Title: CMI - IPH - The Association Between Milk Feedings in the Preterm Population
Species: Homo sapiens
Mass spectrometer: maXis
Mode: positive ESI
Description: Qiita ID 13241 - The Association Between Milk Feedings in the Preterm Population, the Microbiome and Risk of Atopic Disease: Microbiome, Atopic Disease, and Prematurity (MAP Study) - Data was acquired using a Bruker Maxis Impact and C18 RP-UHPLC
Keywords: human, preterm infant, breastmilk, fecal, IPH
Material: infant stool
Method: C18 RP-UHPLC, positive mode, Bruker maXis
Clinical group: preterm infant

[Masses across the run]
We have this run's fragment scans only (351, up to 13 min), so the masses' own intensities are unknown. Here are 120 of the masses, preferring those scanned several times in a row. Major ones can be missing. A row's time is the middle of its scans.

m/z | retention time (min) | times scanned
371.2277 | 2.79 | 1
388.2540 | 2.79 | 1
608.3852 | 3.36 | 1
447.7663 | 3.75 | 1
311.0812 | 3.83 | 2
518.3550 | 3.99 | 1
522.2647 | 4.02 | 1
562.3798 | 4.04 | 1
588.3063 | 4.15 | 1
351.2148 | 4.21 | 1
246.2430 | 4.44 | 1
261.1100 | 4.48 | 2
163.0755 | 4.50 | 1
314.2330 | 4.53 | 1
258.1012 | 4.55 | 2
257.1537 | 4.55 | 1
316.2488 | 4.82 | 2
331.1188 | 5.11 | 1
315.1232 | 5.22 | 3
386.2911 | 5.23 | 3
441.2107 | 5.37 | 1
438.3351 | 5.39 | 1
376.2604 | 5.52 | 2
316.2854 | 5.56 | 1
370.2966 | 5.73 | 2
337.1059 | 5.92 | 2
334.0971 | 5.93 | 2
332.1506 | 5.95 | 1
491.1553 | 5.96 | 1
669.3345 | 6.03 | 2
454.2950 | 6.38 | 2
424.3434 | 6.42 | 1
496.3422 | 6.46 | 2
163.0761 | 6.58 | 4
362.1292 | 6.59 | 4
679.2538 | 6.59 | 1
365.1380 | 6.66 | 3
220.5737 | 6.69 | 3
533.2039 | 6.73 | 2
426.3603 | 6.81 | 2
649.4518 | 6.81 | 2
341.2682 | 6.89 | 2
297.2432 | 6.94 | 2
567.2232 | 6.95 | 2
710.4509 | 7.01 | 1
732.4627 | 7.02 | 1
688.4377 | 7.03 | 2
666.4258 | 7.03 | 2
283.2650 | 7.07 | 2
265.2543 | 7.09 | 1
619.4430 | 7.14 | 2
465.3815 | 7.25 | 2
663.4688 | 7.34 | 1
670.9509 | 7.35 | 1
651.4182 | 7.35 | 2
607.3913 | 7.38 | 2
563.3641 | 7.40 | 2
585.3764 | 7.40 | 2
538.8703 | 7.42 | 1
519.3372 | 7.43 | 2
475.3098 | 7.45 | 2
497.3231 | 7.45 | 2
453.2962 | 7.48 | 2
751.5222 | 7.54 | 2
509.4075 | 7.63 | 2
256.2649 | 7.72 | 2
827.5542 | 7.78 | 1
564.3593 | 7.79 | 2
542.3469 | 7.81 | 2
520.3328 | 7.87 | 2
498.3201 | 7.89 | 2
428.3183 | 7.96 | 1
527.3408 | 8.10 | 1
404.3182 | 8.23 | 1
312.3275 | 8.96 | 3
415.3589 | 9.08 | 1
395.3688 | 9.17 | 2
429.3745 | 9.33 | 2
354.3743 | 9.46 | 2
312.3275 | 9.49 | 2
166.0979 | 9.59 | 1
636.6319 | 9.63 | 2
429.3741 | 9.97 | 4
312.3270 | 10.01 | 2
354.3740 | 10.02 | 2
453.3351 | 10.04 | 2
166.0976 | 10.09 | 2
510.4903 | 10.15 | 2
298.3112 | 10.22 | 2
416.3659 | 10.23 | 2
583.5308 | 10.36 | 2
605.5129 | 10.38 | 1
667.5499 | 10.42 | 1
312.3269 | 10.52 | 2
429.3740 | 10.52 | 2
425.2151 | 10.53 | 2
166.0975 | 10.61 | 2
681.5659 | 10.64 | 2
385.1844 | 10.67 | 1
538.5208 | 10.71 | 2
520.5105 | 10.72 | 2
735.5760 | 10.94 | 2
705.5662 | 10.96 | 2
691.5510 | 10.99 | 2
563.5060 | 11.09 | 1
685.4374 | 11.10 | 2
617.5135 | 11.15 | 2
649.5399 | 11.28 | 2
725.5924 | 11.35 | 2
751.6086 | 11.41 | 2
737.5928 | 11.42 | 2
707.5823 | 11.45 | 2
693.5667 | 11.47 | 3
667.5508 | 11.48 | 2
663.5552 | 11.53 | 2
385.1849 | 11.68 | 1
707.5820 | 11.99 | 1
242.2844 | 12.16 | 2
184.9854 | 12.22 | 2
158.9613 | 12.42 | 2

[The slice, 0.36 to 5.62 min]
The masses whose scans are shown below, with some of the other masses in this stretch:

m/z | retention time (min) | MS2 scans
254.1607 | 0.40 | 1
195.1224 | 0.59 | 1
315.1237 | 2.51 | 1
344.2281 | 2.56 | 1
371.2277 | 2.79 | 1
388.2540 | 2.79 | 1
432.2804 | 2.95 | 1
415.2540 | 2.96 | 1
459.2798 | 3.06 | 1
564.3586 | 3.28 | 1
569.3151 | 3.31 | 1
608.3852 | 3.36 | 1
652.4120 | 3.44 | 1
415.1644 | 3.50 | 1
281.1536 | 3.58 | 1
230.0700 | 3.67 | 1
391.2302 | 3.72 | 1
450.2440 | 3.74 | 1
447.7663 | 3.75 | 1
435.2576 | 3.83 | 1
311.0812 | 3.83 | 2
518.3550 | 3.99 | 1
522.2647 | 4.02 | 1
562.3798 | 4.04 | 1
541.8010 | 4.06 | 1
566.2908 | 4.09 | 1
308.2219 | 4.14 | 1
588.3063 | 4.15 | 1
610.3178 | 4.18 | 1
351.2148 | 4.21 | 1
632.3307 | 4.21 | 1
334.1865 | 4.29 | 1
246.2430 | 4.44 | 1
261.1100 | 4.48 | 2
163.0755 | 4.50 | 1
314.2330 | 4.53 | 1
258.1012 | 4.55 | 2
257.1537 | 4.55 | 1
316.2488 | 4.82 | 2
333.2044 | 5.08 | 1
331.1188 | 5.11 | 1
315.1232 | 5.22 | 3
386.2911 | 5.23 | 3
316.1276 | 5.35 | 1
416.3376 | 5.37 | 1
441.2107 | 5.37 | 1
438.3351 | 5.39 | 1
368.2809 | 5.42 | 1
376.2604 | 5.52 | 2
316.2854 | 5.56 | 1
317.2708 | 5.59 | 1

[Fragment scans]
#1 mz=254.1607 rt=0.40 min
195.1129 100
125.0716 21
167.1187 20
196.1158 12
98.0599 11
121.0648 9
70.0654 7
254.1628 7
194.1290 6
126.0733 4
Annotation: [M+H]+ of C11H19N5O2; a weak lead is Verpacamide A, NC(N)=NCCCC1NC(=O)C2CCCN2C1=O or something close to it. (p = 0.58). Likely class: Carboxylic acids and derivatives.
Peaks:
  70.0654 C4H8N+ (C7H12N4O2 lost)
  98.0599 C5H8NO+ (C6H12N4O lost)
  121.0648 C8H9O+ (C3H11N5O lost)
  125.0716 C6H9N2O+ (C5H11N3O lost)
  167.1187 C9H15N2O+ (C2H5N3O lost)
  194.1290 C10H16N3O+ (CH4N2O lost)
  195.1129 C10H15N2O2+ (CH5N3 lost)
  254.1628 C11H20N5O2+ precursor

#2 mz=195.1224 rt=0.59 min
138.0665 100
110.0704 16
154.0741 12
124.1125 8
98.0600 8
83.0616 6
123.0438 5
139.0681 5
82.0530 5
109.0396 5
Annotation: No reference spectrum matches. Formula: undetermined. Low-mass fragments fit 83.0616 C4H7N2+.

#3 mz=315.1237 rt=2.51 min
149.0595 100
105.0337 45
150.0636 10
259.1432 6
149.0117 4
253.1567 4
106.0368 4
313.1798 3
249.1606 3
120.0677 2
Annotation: [M+H]+ of C18H18O5, probably Diethylene glycol dibenzoate, O=C(OCCOCCOC(=O)c1ccccc1)c1ccccc1. (p = 0.83).
Structure candidates for C18H18O5 [M+H]+, most likely first:
  0.83 Diethylene glycol dibenzoate, O=C(OCCOCCOC(=O)c1ccccc1)c1ccccc1
  0.17 other
Peaks:
  105.0337 C7H5O+ benzoyl
  149.0595 C9H9O2+ (piece *CCOC(=O)c1ccccc1)

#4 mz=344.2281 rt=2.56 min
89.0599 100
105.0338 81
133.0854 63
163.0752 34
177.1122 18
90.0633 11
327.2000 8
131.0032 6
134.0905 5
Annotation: [M+NH4]+ of C14H30O8, probably heptaethylene glycol, OCCOCCOCCOCCOCCOCCOCCO. (p = 0.87). Likely class: Organooxygen compounds.
Structure candidates for C14H30O8 [M+NH4]+, most likely first:
  0.87 heptaethylene glycol, OCCOCCOCCOCCOCCOCCOCCO
  0.13 other
Peaks:
  89.0599 C4H9O2+ (piece *CCOCCO)
  105.0338 C7H5O+
  133.0854 C6H13O3+ (piece *CCOCCOCCO)
  163.0752 C10H11O2+
  177.1122 C8H17O4+ (piece *CCOCCOCCOCCO)
  327.2000 C14H31O8+ (NH3 lost)

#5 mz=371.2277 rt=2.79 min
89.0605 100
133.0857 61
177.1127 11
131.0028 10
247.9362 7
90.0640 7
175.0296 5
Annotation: Best structure, with high confidence: Octaethylene glycol, OCCOCCOCCOCCOCCOCCOCCOCCO (C16H34O9, [M+H]+). (p = 0.90). Likely class: Organooxygen compounds.
Structure candidates for C16H34O9 [M+H]+, most likely first:
  0.90 Octaethylene glycol, OCCOCCOCCOCCOCCOCCOCCOCCO
  0.10 other
Peaks:
  89.0605 C4H9O2+ (piece *CCOCCO)
  133.0857 C6H13O3+ (piece *CCOCCOCCO)
  177.1127 C8H17O4+ (piece *CCOCCOCCOCCO)

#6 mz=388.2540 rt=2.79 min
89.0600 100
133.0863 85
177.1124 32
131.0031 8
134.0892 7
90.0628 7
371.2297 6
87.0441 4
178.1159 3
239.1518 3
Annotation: Comes out with scan 5, and together they fit one molecule, C16H34O9, as [M+H]+ there and [M+NH4]+ here. [M+NH4]+ of C16H34O9, probably Octaethylene glycol, OCCOCCOCCOCCOCCOCCOCCOCCO. (p = 0.87). Likely class: Organooxygen compounds.
Structure candidates for C16H34O9 [M+NH4]+, most likely first:
  0.87 Octaethylene glycol, OCCOCCOCCOCCOCCOCCOCCOCCO
  0.13 other
Peaks:
  87.0441 C4H7O2+
  89.0600 C4H9O2+ (piece *CCOCCO)
  133.0863 C6H13O3+ (piece *CCOCCOCCO)
  177.1124 C8H17O4+ (piece *CCOCCOCCOCCO)
  371.2297 C16H35O9+ (NH3 lost)

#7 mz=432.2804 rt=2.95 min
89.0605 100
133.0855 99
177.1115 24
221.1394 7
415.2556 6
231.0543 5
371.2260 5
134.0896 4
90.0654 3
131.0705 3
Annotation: [M+NH4]+ of C18H38O10, probably Nonaethylene glycol, OCCOCCOCCOCCOCCOCCOCCOCCOCCO. (p = 0.87). Likely class: Organooxygen compounds.
Structure candidates for C18H38O10 [M+NH4]+, most likely first:
  0.87 Nonaethylene glycol, OCCOCCOCCOCCOCCOCCOCCOCCOCCO
  0.13 other
Peaks:
  89.0605 C4H9O2+ (piece *CCOCCO)
  133.0855 C6H13O3+ (piece *CCOCCOCCO)
  177.1115 C8H17O4+ (piece *CCOCCOCCOCCO)
  221.1394 C10H21O5+ (piece *CCOCCOCCOCCOCCO)
  371.2260 C16H35O9+ (piece *OCCOCCOCCOCCOCCOCCOCCOCCO)
  415.2556 C18H39O10+ (NH3 lost)

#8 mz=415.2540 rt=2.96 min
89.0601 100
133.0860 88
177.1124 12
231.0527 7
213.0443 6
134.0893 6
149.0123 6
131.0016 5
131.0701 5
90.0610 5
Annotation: Comes out with scan 7, and together they fit one molecule, C18H38O10, as [M+NH4]+ there and [M+H]+ here. [M+H]+ of C18H38O10. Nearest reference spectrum Nonaethylene glycol, OCCOCCOCCOCCOCCOCCOCCOCCOCCO; the fit is partial, so an isomer is as likely. Class: Organic oxygen compounds > Organooxygen compounds.
Peaks:
  89.0601 C4H9O2+
  131.0701 C6H11O3+
  133.0860 C6H13O3+
  177.1124 C8H17O4+

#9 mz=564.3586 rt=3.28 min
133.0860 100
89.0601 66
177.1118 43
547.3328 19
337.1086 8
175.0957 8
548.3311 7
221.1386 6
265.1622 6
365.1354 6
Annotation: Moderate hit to dodecaethylene glycol, OCCOCCOCCOCCOCCOCCOCCOCCOCCOCCOCCOCCO; C24H50O13 as [M+NH4]+. The formula is firmer than the structure. Class: Organooxygen compounds.
Peaks:
  89.0601 C4H9O2+
  133.0860 C6H13O3+
  175.0957 C8H15O4+
  177.1118 C8H17O4+
  221.1386 C10H21O5+
  547.3328 C24H51O13+ (NH3 lost)
  548.3311 C23H50NO13+ (CH4 lost)

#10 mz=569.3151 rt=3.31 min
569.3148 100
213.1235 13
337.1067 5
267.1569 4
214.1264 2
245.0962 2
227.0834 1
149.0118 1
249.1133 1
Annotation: Appears at about the same time as scan 9, and together they fit one molecule, C24H50O13, as [M+NH4]+ there and [M+Na]+ here. The ion is then C24H50NaO13+.

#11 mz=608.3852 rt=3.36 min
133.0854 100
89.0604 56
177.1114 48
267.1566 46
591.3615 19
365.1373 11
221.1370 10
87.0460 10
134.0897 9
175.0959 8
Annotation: [M+NH4]+ of C26H54O14, probably HO-PEG13-OH, OCCOCCOCCOCCOCCOCCOCCOCCOCCOCCOCCOCCOCCO. (p = 0.80). Likely class: Organooxygen compounds. This scan alone may not settle the call.
Structure candidates for C26H54O14 [M+NH4]+, most likely first:
  0.80 HO-PEG13-OH, OCCOCCOCCOCCOCCOCCOCCOCCOCCOCCOCCOCCOCCO
  0.20 other
Peaks:
  89.0604 C4H9O2+ (piece *CCOCCO)
  133.0854 C6H13O3+ (piece *CCOCCOCCO)
  175.0959 C8H15O4+
  591.3615 C26H55O14+ (NH3 lost)

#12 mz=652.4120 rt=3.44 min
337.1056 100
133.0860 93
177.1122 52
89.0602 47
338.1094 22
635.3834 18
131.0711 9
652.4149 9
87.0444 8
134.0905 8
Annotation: Composition C28H62NO15+; not identified further. (p = 0.98). Likely class: Organooxygen compounds.
Peaks:
  87.0444 C4H7O2+
  89.0602 C4H9O2+
  131.0711 C6H11O3+
  133.0860 C6H13O3+
  177.1122 C8H17O4+
  635.3834 C28H59O15+ (NH3 lost)
  652.4149 C28H62NO15+ precursor

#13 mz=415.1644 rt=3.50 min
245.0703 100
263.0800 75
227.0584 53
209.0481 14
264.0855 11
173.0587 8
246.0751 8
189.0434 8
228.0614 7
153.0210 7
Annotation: Likely metal adduct ion. This scan alone may not settle the call. (p = 0.74)

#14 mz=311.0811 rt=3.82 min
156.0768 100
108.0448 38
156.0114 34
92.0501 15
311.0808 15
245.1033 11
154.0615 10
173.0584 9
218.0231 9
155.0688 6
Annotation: Composition C12H15N4O4S+; not identified further. (p = 1.00). Likely class: Benzene and substituted derivatives.
Peaks:
  92.0501 C6H6N+
  108.0448 C6H6NO+
  154.0615 C6H8N3O2+ (C6H7NO2S lost)
  156.0114 C6H6NO2S+ (C6H9N3O2 lost)
  156.0768 C6H10N3O2+ (C6H5NO2S lost)
  218.0231 C6H8N3O4S+ (C6H7N lost)
  245.1033 C12H13N4O2+ (H2O2S lost)
  311.0808 C12H15N4O4S+ precursor

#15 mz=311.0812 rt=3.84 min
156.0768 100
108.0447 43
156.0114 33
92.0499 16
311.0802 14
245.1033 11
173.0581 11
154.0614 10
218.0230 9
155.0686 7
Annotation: [M+H]+ of C12H14N4O4S, probably Sulfadimethoxine, COc1cc(NS(=O)(=O)c2ccc(N)cc2)nc(OC)n1. (p = 0.79). Likely class: Benzene and substituted derivatives.
Structure candidates for C12H14N4O4S [M+H]+, most likely first:
  0.79 Sulfadimethoxine, COc1cc(NS(=O)(=O)c2ccc(N)cc2)nc(OC)n1
  0.09 sulphamoprine, COc1cc(OC)nc(NS(=O)(=O)c2ccc(N)cc2)n1
  0.05 Sulfadoxine, COc1ncnc(NS(=O)(=O)c2ccc(N)cc2)c1OC
  0.07 other
Peaks:
  92.0499 C6H6N+ (piece *c1ccc(N)cc1)
  108.0447 C6H6NO+
  154.0614 C6H8N3O2+ (piece *Nc1cc(OC)nc(OC)n1)
  156.0114 C6H6NO2S+ (piece *S(=O)(=O)c1ccc(N)cc1)
  156.0768 C6H10N3O2+ (piece *Nc1cc(OC)nc(OC)n1)
  173.0581 C9H7N3O+•
  218.0230 C6H8N3O4S+ (piece *S(=O)(=O)Nc1cc(OC)nc(OC)n1)
  245.1033 C12H13N4O2+ (H2O2S lost)
  311.0802 C12H15N4O4S+ precursor

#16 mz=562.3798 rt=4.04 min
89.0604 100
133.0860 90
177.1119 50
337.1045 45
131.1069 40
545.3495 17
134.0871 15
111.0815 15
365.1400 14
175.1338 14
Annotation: Ion C25H56NO12+, likely [M+NH4]+ of C25H52O12; structure open. (p = 0.93). Likely class: Organooxygen compounds.
Peaks:
  89.0604 C4H9O2+
  111.0815 C7H11O+
  131.1069 C7H15O2+
  133.0860 C6H13O3+
  175.1338 C9H19O3+
  177.1119 C8H17O4+

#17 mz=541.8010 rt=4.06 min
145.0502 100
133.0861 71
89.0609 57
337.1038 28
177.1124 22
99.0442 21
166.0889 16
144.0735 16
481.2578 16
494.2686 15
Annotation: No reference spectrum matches. Formula: undetermined. Low-mass fragments fit 89.0609 C4H9O2+.

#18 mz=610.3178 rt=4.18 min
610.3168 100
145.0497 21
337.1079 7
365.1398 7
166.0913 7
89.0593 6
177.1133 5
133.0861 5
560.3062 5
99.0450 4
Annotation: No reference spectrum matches. Formula: undetermined. Low-mass fragments fit 99.0450 C5H7O2+, 89.0593 C4H9O2+.

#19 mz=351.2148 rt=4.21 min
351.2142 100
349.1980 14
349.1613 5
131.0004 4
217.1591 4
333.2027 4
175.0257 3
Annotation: Ion C18H32NaO5+, likely [M+Na]+ of C18H32O5; structure open.

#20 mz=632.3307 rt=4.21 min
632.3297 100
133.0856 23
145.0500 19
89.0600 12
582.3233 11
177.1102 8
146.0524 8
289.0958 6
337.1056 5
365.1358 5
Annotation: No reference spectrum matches. Formula: undetermined. Low-mass fragments fit 89.0600 C4H9O2+.

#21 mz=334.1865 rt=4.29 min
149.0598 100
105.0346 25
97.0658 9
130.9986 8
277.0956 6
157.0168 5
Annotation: Tentative composition C15H28NO7+. Another ion of the same compound would help confirm this. (p = 0.89).
Peaks:
  97.0658 C6H9O+
  105.0346 C7H5O+
  130.9986 C4H3O5+
  149.0598 C9H9O2+

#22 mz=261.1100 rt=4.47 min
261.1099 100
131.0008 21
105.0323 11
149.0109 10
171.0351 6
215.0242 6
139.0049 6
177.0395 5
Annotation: Composition C13H18NaO4+; not identified further. Another ion of the same compound would help confirm this.

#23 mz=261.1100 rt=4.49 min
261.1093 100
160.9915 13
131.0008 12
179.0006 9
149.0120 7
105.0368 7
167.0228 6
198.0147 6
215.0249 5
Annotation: Composition C13H18NaO4+; not identified further. Another ion of the same compound would help confirm this.

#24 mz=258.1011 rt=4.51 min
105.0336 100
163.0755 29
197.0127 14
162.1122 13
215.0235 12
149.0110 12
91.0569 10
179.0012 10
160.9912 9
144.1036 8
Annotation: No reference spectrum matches. Ranked ion formulas (unconfirmed): C11H17ClN3O2+, score 0.08. Low-mass fragments fit 144.1036 C7H14NO2+.

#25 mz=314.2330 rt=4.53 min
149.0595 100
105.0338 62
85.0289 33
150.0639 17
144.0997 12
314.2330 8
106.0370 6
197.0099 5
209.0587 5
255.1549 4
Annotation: Composition C17H32NO4+; not identified further. (p = 0.92). Likely class: Fatty Acyls. This scan alone may not settle the call.
Peaks:
  85.0289 C4H5O2+
  105.0338 C7H5O+
  149.0595 C9H9O2+
  314.2330 C17H32NO4+ precursor

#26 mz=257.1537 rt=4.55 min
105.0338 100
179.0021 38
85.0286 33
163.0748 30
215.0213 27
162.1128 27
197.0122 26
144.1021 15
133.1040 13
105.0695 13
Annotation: Composition C17H21O2+; not identified further. (p = 0.98).
Peaks:
  85.0286 C4H5O2+ (C13H16 lost)
  105.0338 C7H5O+ (C10H16O lost)
  105.0695 C8H9+ (C9H12O2 lost)
  163.0748 C10H11O2+ (C7H10 lost)

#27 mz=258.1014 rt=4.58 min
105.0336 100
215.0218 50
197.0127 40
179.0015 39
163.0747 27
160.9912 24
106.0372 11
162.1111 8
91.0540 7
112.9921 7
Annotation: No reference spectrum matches. Formula: undetermined.

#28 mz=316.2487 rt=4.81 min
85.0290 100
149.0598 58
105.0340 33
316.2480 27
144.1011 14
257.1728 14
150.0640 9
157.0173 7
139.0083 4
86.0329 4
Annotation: Tentative composition C17H34NO4+. (p = 0.69).
Peaks:
  85.0290 C4H5O2+
  105.0340 C7H5O+
  149.0598 C9H9O2+
  316.2480 C17H34NO4+ precursor

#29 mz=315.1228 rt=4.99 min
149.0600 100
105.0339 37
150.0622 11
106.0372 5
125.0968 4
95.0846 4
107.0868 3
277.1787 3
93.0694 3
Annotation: [M+H]+ of C18H18O5, probably Diethylene glycol dibenzoate, O=C(OCCOCCOC(=O)c1ccccc1)c1ccccc1. (p = 0.84).
Structure candidates for C18H18O5 [M+H]+, most likely first:
  0.84 Diethylene glycol dibenzoate, O=C(OCCOCCOC(=O)c1ccccc1)c1ccccc1
  0.16 other
Peaks:
  95.0846 C7H11+
  105.0339 C7H5O+ benzoyl
  125.0968 C8H13O+ (C10H6O4 lost)
  149.0600 C9H9O2+ (piece *CCOC(=O)c1ccccc1)

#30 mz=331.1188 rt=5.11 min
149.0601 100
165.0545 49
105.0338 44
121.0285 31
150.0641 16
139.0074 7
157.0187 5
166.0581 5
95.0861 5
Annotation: Ion C18H19O6+, likely [M+H]+ of C18H18O6; structure open. (p = 0.99). Likely class: Benzene and substituted derivatives.
Structure candidates for C18H18O6 [M+H]+, most likely first:
  0.17 O=C(OCCOCCOC(=O)c1ccc(O)cc1)c1ccccc1 (in silico)
  0.06 O=C(OCCOCCOC(=O)c1ccccc1O)c1ccccc1 (in silico)
  0.77 other
Peaks:
  95.0861 C7H11+
  105.0338 C7H5O+
  121.0285 C7H5O2+
  149.0601 C9H9O2+ (C9H10O4 lost)
  165.0545 C9H9O3+ (C9H10O3 lost)

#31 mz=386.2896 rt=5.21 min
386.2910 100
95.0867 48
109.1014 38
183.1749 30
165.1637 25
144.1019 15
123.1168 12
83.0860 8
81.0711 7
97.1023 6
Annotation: Ion C21H40NO5+, likely [M+H]+ of C21H39NO5; structure open. (p = 0.85).
Peaks:
  81.0711 C6H9+
  83.0860 C6H11+
  95.0867 C7H11+
  97.1023 C7H13+
  109.1014 C8H13+
  123.1168 C9H15+
  144.1019 C7H14NO2+
  165.1637 C12H21+
  183.1749 C12H23O+
  386.2910 C21H40NO5+ precursor

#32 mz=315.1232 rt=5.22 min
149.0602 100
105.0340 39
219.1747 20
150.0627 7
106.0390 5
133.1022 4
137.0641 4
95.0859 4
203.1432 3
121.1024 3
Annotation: [M+H]+ of C18H18O5, probably Diethylene glycol dibenzoate, O=C(OCCOCCOC(=O)c1ccccc1)c1ccccc1. (p = 0.82).
Structure candidates for C18H18O5 [M+H]+, most likely first:
  0.82 Diethylene glycol dibenzoate, O=C(OCCOCCOC(=O)c1ccccc1)c1ccccc1
  0.18 other
Peaks:
  105.0340 C7H5O+ benzoyl
  133.1022 C10H13+ (C8H6O5 lost)
  149.0602 C9H9O2+ (piece *CCOC(=O)c1ccccc1)

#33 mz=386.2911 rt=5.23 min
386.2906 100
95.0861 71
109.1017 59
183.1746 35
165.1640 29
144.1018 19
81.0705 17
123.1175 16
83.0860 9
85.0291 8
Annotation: Ion C21H40NO5+, likely [M+H]+ of C21H39NO5; structure open. (p = 0.85).
Peaks:
  81.0705 C6H9+
  83.0860 C6H11+
  85.0291 C4H5O2+
  95.0861 C7H11+
  109.1017 C8H13+
  123.1175 C9H15+
  144.1018 C7H14NO2+
  165.1640 C12H21+
  183.1746 C12H23O+
  386.2906 C21H40NO5+ precursor

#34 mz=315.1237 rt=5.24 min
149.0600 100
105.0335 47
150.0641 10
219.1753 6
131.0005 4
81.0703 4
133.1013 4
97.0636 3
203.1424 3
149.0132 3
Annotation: [M+H]+ of C18H18O5, probably Diethylene glycol dibenzoate, O=C(OCCOCCOC(=O)c1ccccc1)c1ccccc1. (p = 0.83).
Structure candidates for C18H18O5 [M+H]+, most likely first:
  0.83 Diethylene glycol dibenzoate, O=C(OCCOCCOC(=O)c1ccccc1)c1ccccc1
  0.17 other
Peaks:
  81.0703 C6H9+
  105.0335 C7H5O+ benzoyl
  149.0600 C9H9O2+ (piece *CCOC(=O)c1ccccc1)

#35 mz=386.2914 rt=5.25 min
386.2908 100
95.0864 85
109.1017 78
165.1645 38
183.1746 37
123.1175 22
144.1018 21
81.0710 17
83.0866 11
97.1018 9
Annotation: Ion C21H40NO5+, likely [M+H]+ of C21H39NO5; structure open. (p = 0.85).
Peaks:
  81.0710 C6H9+
  83.0866 C6H11+
  95.0864 C7H11+
  97.1018 C7H13+
  109.1017 C8H13+
  123.1175 C9H15+
  144.1018 C7H14NO2+
  165.1645 C12H21+
  183.1746 C12H23O+
  386.2908 C21H40NO5+ precursor

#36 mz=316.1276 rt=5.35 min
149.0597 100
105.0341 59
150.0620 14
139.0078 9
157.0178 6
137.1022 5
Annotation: [M+H]+ of C18H18O5; best candidate, uncertain: Diethylene glycol dibenzoate, O=C(OCCOCCOC(=O)c1ccccc1)c1ccccc1. The selected precursor is its M+1 isotope peak. (p = 0.65)

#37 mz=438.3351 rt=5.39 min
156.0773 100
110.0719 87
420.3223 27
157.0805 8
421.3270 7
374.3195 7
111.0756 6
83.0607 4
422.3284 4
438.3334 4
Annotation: Ion C24H44N3O4+, likely [M+H]+ of C24H43N3O4; structure open. (p = 0.99).
Peaks:
  83.0607 C4H7N2+
  110.0719 C5H8N3+
  156.0773 C6H10N3O2+
  374.3195 C23H40N3O+ (CH2O2 + H2O lost)
  420.3223 C24H42N3O3+ (H2O lost)
  438.3334 C24H44N3O4+ precursor

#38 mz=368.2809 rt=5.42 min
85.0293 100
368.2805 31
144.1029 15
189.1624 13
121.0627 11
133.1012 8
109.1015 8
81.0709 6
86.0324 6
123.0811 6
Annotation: Composition C21H38NO4+; not identified further. (p = 1.00). Likely class: Fatty Acyls.
Peaks:
  81.0709 C6H9+
  85.0293 C4H5O2+
  109.1015 C8H13+
  123.0811 C8H11O+
  133.1012 C10H13+
  144.1029 C7H14NO2+
  368.2805 C21H38NO4+ precursor

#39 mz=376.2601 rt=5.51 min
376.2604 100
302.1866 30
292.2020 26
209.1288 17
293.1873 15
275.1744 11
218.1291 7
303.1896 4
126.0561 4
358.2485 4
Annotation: [M+H]+ of C21H33N3O3, probably CC(C)(C)C(=O)Nc1cc(NC(=O)C(C)(C)C)cc(NC(=O)C(C)(C)C)c1. (p = 0.70). Likely class: Benzene and substituted derivatives.
Structure candidates for C21H33N3O3 [M+H]+, most likely first:
  0.70 CC(C)(C)C(=O)Nc1cc(NC(=O)C(C)(C)C)cc(NC(=O)C(C)(C)C)c1
  0.30 other
Peaks:
  126.0561 C6H8NO2+
  209.1288 C11H17N2O2+ (C10H17NO lost)
  218.1291 C12H16N3O+ (C9H18O2 lost)
  275.1744 C16H23N2O2+ (piece *c1cc(NC(=O)C(C)(C)C)cc(NC(=O)C(C)(C)C)c1)
  292.2020 C16H26N3O2+ (piece *Nc1cc(NC(=O)C(C)(C)C)cc(NC(=O)C(C)(C)C)c1)
  293.1873 C16H25N2O3+ (C5H9N lost)
  302.1866 C17H24N3O2+ (C4H10O lost)
  358.2485 C21H32N3O2+ (H2O lost)
  376.2604 C21H34N3O3+ precursor

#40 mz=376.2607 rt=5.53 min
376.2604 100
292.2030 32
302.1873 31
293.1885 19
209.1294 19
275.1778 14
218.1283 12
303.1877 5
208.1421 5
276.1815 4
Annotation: [M+H]+ of C21H33N3O3, probably CC(C)(C)C(=O)Nc1cc(NC(=O)C(C)(C)C)cc(NC(=O)C(C)(C)C)c1. (p = 0.70). Likely class: Benzene and substituted derivatives.
Structure candidates for C21H33N3O3 [M+H]+, most likely first:
  0.70 CC(C)(C)C(=O)Nc1cc(NC(=O)C(C)(C)C)cc(NC(=O)C(C)(C)C)c1
  0.30 other
Peaks:
  209.1294 C11H17N2O2+ (C10H17NO lost)
  218.1283 C12H16N3O+ (C9H18O2 lost)
  275.1778 C16H23N2O2+ (piece *c1cc(NC(=O)C(C)(C)C)cc(NC(=O)C(C)(C)C)c1)
  292.2030 C16H26N3O2+ (piece *Nc1cc(NC(=O)C(C)(C)C)cc(NC(=O)C(C)(C)C)c1)
  293.1885 C16H25N2O3+ (C5H9N lost)
  302.1873 C17H24N3O2+ (C4H10O lost)
  376.2604 C21H34N3O3+ precursor

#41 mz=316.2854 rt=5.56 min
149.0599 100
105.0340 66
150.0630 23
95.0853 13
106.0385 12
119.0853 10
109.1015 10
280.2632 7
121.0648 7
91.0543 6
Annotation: Tentative composition C18H38NO3+.

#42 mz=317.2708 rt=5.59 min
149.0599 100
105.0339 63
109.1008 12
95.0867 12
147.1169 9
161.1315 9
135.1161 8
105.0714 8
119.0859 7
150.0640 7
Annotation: Ion C18H37O4+, likely [M+H]+ of C18H36O4; structure open.

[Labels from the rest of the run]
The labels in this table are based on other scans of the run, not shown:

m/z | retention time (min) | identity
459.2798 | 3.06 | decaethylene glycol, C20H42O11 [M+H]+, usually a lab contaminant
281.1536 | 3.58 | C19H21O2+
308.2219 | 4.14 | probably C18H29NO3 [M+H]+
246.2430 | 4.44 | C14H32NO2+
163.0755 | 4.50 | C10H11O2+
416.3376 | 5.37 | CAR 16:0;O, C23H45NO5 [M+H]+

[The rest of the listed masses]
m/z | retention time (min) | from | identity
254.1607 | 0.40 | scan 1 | tentatively Verpacamide A or an isomer, C11H19N5O2 [M+H]+
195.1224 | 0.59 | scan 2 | unknown
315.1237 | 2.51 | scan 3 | likely Diethylene glycol dibenzoate, C18H18O5 [M+H]+, usually a lab contaminant
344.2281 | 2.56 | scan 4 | likely heptaethylene glycol, C14H30O8 [M+NH4]+, usually a lab contaminant
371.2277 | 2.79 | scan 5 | Octaethylene glycol, C16H34O9 [M+H]+, usually a lab contaminant
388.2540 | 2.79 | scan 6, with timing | probably [M+NH4]+ of the molecule that gives 371.2277 (Octaethylene glycol), usually a lab contaminant
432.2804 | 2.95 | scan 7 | likely Nonaethylene glycol, C18H38O10 [M+NH4]+, usually a lab contaminant
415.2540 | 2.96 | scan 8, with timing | probably [M+H]+ of the molecule that gives 432.2804 (likely Nonaethylene glycol), usually a lab contaminant
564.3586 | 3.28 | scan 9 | tentatively dodecaethylene glycol or an isomer, C24H50O13 [M+NH4]+, usually a lab contaminant
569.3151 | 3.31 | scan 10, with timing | probably [M+Na]+ of the molecule that gives 564.3586 (tentatively dodecaethylene glycol or an isomer), usually a lab contaminant
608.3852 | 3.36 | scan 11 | likely HO-PEG13-OH, C26H54O14 [M+NH4]+, usually a lab contaminant
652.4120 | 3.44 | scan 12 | C28H62NO15+
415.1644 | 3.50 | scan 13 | probably a metal adduct ion
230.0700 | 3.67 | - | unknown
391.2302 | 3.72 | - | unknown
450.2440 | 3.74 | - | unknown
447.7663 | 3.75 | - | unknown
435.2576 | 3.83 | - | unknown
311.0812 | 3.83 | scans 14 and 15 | likely Sulfadimethoxine, C12H14N4O4S [M+H]+, often an added standard
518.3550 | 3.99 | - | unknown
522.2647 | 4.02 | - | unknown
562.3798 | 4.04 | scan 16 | probably C25H52O12 [M+NH4]+
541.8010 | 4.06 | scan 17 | unknown
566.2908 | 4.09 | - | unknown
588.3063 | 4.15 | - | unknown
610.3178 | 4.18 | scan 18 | unknown
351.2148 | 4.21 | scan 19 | probably C18H32O5 [M+Na]+
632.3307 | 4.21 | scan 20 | unknown
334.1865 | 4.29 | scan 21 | tentatively C15H28NO7+
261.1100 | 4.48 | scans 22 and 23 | probably C13H18NaO4+
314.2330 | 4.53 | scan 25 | probably C17H32NO4+
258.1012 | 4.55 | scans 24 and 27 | unknown
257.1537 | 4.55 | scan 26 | C17H21O2+
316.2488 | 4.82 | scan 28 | tentatively C17H34NO4+
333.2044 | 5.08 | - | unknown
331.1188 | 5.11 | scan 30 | probably C18H18O6 [M+H]+
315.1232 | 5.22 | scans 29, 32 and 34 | likely Diethylene glycol dibenzoate, C18H18O5 [M+H]+, usually a lab contaminant
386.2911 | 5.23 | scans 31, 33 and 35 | probably C21H39NO5 [M+H]+
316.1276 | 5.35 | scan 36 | perhaps an isotope peak of C18H19O5+
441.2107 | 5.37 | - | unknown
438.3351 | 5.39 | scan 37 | probably C24H43N3O4 [M+H]+
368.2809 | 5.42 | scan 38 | C21H38NO4+
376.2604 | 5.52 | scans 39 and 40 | likely CC(C)(C)C(=O)Nc1cc(NC(=O)C(C)(C)C)cc(NC(=O)C(C)(C)C)c1, C21H33N3O3 [M+H]+, usually a lab contaminant
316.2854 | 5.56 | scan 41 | tentatively C18H38NO3+
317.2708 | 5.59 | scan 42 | probably C18H36O4 [M+H]+

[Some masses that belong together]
- At 2.79 min, 2 masses probably come from one molecule, Octaethylene glycol (C16H34O9), usually a lab contaminant: 371.2277 [M+H]+ and 388.2540 [M+NH4]+.
- At 2.95 min, 2 masses probably come from one molecule, likely Nonaethylene glycol (C18H38O10), usually a lab contaminant: 432.2804 [M+NH4]+ and 415.2540 [M+H]+.
- At 3.28 min, 2 masses probably come from one molecule, tentatively dodecaethylene glycol or an isomer (C24H50O13), usually a lab contaminant: 564.3586 [M+NH4]+ and 569.3151 [M+Na]+.